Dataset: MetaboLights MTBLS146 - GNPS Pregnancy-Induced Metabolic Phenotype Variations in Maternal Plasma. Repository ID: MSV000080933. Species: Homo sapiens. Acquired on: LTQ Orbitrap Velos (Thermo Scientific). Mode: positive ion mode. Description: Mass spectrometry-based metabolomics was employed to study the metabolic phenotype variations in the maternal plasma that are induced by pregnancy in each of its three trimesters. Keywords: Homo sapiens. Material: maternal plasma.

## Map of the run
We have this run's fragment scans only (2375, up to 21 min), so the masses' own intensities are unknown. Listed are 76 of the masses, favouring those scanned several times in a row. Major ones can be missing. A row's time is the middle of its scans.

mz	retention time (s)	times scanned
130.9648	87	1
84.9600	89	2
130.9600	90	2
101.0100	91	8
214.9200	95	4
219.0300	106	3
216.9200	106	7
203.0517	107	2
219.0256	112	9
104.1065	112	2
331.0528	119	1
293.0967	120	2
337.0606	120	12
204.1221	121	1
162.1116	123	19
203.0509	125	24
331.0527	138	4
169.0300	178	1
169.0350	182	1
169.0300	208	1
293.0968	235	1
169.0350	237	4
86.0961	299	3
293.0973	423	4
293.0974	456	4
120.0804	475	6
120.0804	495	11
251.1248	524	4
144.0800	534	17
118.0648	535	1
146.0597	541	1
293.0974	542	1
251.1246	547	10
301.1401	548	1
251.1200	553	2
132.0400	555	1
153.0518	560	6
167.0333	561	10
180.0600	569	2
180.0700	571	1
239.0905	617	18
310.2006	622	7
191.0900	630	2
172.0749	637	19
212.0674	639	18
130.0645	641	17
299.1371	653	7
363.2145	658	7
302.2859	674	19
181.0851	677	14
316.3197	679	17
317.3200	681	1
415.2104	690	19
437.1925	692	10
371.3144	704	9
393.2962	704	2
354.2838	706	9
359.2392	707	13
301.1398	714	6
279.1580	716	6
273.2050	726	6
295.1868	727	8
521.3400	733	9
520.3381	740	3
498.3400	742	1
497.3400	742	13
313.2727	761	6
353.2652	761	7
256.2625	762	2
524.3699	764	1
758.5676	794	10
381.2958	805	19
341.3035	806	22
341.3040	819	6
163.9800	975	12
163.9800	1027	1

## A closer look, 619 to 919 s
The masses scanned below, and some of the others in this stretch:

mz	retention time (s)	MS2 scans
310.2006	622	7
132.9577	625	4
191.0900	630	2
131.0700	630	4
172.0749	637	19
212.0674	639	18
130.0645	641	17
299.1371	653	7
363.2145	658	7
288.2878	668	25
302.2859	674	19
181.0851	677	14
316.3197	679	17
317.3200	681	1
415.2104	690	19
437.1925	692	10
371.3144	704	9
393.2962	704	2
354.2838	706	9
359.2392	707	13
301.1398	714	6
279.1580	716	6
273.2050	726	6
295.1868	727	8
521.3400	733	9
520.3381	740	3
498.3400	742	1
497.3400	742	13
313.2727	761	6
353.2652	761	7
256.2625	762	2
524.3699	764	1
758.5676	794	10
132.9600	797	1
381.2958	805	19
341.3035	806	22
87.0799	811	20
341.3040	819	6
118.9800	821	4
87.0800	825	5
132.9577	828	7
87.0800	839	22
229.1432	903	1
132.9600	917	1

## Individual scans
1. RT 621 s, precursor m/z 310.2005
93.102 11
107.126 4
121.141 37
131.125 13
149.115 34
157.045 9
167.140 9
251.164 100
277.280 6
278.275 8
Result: Best ion formula, uncertain: C15H29NNaO4+. Another ion of the same compound would help confirm this. Confidence 0.86.
Annotated peaks:
  167.140: C9H20NaO+ loss of C6H9NO3

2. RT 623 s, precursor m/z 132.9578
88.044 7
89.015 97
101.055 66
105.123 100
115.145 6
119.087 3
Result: Likely inorganic or metal-containing ion. This scan alone may not settle the call. Confidence 0.63.

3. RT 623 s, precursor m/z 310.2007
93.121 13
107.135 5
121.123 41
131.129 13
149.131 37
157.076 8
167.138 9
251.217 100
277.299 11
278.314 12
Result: Best ion formula, uncertain: C15H29NNaO4+. Another ion of the same compound would help confirm this. Much of the strong signal is not assigned to this ion.

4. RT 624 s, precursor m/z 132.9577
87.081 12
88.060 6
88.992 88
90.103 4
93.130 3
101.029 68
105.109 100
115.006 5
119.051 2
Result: Likely inorganic or metal-containing ion. This scan alone may not settle the call. Confidence 0.71.

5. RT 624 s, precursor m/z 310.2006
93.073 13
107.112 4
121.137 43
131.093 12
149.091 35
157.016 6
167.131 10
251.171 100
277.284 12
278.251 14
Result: Best ion formula, uncertain: C15H29NNaO4+. Another ion of the same compound would help confirm this. Much of the strong signal is not assigned to this ion.

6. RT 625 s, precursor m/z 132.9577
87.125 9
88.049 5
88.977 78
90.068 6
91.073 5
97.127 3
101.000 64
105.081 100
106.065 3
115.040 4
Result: Likely inorganic or metal-containing ion. This scan alone may not settle the call. Confidence 0.74.

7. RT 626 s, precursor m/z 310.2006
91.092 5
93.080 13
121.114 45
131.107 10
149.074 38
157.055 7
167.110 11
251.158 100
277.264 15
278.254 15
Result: Best ion formula, uncertain: C15H29NNaO4+. Another ion of the same compound would help confirm this. Much of the strong signal is not assigned to this ion.

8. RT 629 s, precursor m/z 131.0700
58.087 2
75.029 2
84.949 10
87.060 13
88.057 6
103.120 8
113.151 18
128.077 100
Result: Best ion formula, uncertain: C6H11O3+. This scan alone may not settle the call. Much of the strong signal is not assigned to this ion.

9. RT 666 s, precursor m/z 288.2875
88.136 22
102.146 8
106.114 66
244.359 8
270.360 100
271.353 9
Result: Best ion formula, uncertain: C17H38NO2+. This scan alone may not settle the call. Much of the strong signal is not assigned to this ion.

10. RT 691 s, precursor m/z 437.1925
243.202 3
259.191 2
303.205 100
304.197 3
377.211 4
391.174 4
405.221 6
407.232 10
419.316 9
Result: Best ion formula, uncertain: C24H30NaO6+. Another ion of the same compound would help confirm this. Much of the strong signal is not assigned to this ion.

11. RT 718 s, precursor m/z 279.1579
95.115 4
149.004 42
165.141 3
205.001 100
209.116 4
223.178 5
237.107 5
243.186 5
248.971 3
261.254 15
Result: Best ion formula, uncertain: C16H23O4+. This scan alone may not settle the call. Much of the strong signal is not assigned to this ion.

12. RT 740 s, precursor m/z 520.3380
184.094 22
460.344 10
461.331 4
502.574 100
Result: Best ion formula, uncertain: C26H51NO7P+. This scan alone may not settle the call. Much of the strong signal is not assigned to this ion.

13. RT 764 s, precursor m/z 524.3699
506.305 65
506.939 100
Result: Best ion formula, uncertain: C26H55NO7P+. This scan alone may not settle the call. Much of the strong signal is not assigned to this ion.

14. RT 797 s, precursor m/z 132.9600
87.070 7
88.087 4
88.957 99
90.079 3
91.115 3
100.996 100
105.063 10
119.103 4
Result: Likely inorganic or metal-containing ion. This scan alone may not settle the call. Confidence 0.78.

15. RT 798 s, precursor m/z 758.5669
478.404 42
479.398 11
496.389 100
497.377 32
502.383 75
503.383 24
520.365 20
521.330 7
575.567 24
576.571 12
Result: A weak lead: PC 34:2, C42H80NO8P, [M+H]+. This scan alone may not settle the call. Confidence 0.56.
Annotated peaks:
  576.571: C38H74NO2+ loss of C4H7O6P
  503.383: C28H56O5P+
  497.377: C29H54O4P+
  478.404: C26H57NO4P+

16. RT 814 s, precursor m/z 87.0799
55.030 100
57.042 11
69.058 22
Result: Best ion formula, uncertain: C5H11O+. This scan alone may not settle the call. Much of the strong signal is not assigned to this ion.

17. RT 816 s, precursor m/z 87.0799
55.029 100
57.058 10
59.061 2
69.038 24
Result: Best ion formula, uncertain: C5H11O+. This scan alone may not settle the call. Much of the strong signal is not assigned to this ion.

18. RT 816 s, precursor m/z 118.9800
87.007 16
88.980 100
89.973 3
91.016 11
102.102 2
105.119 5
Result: Likely inorganic or metal-containing ion. This scan alone may not settle the call. Confidence 0.78.

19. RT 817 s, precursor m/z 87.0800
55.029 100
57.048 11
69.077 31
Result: The ion is C5H11O+. This scan alone may not settle the call. Much of the strong signal is not assigned to this ion.

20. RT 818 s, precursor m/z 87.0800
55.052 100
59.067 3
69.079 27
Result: The ion is C5H11O+. This scan alone may not settle the call. Much of the strong signal is not assigned to this ion.

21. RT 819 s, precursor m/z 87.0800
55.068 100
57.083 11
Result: The ion is C5H11O+. This scan alone may not settle the call. Much of the strong signal is not assigned to this ion.

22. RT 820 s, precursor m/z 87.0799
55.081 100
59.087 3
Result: The ion is C5H11O+. This scan alone may not settle the call. Much of the strong signal is not assigned to this ion.

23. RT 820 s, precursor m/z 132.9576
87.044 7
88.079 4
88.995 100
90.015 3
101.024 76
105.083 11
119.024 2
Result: Likely inorganic or metal-containing ion. This scan alone may not settle the call. Confidence 0.73.

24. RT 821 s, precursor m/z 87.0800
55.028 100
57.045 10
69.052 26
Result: Best ion formula, uncertain: C5H11O+. This scan alone may not settle the call. Much of the strong signal is not assigned to this ion.

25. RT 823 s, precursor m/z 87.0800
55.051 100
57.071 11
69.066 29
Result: Likely formula C5H10O ([M+H]+, ion C5H11O+). Much of the strong signal is not assigned to this ion.

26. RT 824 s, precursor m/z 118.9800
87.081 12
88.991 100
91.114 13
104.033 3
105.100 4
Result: Likely inorganic or metal-containing ion. This scan alone may not settle the call. Confidence 0.78.

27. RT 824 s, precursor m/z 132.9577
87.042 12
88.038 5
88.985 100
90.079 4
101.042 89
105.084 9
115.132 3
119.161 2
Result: Likely inorganic or metal-containing ion. This scan alone may not settle the call. Confidence 0.72.

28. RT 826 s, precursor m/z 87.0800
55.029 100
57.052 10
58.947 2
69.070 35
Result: The ion is C5H11O+. This scan alone may not settle the call. Much of the strong signal is not assigned to this ion.

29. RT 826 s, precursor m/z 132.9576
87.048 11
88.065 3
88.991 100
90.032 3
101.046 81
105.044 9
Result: Likely inorganic or metal-containing ion. This scan alone may not settle the call. Confidence 0.77.

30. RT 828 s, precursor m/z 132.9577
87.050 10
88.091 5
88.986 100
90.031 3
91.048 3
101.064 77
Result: Likely inorganic or metal-containing ion. This scan alone may not settle the call. Confidence 0.75.

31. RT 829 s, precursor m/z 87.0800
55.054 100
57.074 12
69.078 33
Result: Likely formula C5H10O ([M+H]+, ion C5H11O+). Confidence 0.90. Class: Organooxygen compounds. This scan alone may not settle the call.
Annotated peaks:
  55.054: C4H7+ loss of CH4O
Chance of each structure for C5H10O [M+H]+:
  Isovaleraldehyde, CC(C)CC=O 0.16
  2-methylbutanal, CCC(C)C=O 0.08
  2-methyl-3-buten-2-ol, C=CC(C)(C)O 0.05
  2-penten-1-ol, CCC=CCO 0.03
  not listed 0.68

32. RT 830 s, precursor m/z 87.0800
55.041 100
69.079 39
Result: Best ion formula, uncertain: C5H11O+. This scan alone may not settle the call. Much of the strong signal is not assigned to this ion.

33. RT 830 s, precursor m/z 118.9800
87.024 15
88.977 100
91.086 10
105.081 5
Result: Likely inorganic or metal-containing ion. This scan alone may not settle the call. Confidence 0.78.

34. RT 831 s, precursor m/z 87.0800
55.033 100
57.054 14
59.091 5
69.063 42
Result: Best ion formula, uncertain: C5H11O+. This scan alone may not settle the call. Much of the strong signal is not assigned to this ion.

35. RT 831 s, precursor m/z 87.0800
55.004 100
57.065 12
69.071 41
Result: The ion is C5H11O+. This scan alone may not settle the call. Much of the strong signal is not assigned to this ion.

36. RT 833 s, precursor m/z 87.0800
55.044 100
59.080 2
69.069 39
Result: Best ion formula, uncertain: C5H11O+. This scan alone may not settle the call. Much of the strong signal is not assigned to this ion.

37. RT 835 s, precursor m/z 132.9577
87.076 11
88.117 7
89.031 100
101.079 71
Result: Likely inorganic or metal-containing ion. This scan alone may not settle the call. Confidence 0.64.

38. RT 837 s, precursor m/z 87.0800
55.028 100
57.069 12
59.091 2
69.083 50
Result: The ion is C5H11O+. This scan alone may not settle the call. Much of the strong signal is not assigned to this ion.

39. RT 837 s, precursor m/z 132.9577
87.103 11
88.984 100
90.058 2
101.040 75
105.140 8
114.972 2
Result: Likely inorganic or metal-containing ion. This scan alone may not settle the call. Confidence 0.59.

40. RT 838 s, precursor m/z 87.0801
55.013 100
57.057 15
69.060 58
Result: Best ion formula, uncertain: C5H11O+. This scan alone may not settle the call. Much of the strong signal is not assigned to this ion.

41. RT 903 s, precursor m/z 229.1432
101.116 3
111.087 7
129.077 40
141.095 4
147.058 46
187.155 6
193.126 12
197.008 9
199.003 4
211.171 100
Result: Best ion formula, uncertain: C12H21O4+. This scan alone may not settle the call. Much of the strong signal is not assigned to this ion.

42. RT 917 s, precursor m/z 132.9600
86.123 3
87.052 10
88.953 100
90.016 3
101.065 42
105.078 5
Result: Likely inorganic or metal-containing ion. This scan alone may not settle the call. Confidence 0.78.

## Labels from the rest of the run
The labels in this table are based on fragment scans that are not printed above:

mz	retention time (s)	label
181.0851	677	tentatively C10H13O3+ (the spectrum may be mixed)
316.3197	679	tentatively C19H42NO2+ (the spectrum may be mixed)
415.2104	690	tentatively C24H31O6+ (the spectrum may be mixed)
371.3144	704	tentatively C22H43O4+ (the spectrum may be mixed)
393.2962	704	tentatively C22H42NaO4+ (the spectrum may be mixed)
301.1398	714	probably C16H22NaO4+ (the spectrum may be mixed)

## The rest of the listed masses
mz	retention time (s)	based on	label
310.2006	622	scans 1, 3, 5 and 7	tentatively C15H29NNaO4+
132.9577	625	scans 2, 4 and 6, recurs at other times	probably an inorganic or metal-containing ion (perhaps background, or a peak's tail)
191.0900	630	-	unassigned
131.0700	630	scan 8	tentatively C6H11O3+ (the spectrum may be mixed)
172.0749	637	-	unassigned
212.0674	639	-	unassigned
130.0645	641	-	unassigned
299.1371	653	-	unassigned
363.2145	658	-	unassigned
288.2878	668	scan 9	tentatively C17H38NO2+ (the spectrum may be mixed)
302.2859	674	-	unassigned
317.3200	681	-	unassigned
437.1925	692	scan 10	tentatively C24H30NaO6+ (the spectrum may be mixed)
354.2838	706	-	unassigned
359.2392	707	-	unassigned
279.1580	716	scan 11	tentatively C16H23O4+ (the spectrum may be mixed)
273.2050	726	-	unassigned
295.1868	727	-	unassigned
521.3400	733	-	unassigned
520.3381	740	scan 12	tentatively C26H51NO7P+ (the spectrum may be mixed)
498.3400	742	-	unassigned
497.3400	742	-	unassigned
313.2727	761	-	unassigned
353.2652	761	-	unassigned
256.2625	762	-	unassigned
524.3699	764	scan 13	tentatively C26H55NO7P+ (the spectrum may be mixed)
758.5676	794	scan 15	tentatively PC 34:2, C42H80NO8P [M+H]+
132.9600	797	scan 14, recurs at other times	probably an inorganic or metal-containing ion (perhaps background, or a peak's tail)
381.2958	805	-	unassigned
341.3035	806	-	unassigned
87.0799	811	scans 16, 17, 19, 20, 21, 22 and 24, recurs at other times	tentatively C5H11O+ (the spectrum may be mixed) (perhaps background, or a peak's tail)
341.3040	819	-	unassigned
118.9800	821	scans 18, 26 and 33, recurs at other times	probably an inorganic or metal-containing ion (perhaps background, or a peak's tail)
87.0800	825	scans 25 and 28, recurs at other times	probably C5H10O [M+H]+ (the spectrum may be mixed) (perhaps background, or a peak's tail)
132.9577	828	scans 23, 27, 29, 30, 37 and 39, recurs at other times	probably an inorganic or metal-containing ion (perhaps background, or a peak's tail)
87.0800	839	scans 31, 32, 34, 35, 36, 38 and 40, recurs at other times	probably C5H10O [M+H]+ (perhaps background, or a peak's tail)
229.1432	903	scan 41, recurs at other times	tentatively C12H21O4+ (the spectrum may be mixed) (perhaps background, or a peak's tail)
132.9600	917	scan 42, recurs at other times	probably an inorganic or metal-containing ion (perhaps background, or a peak's tail)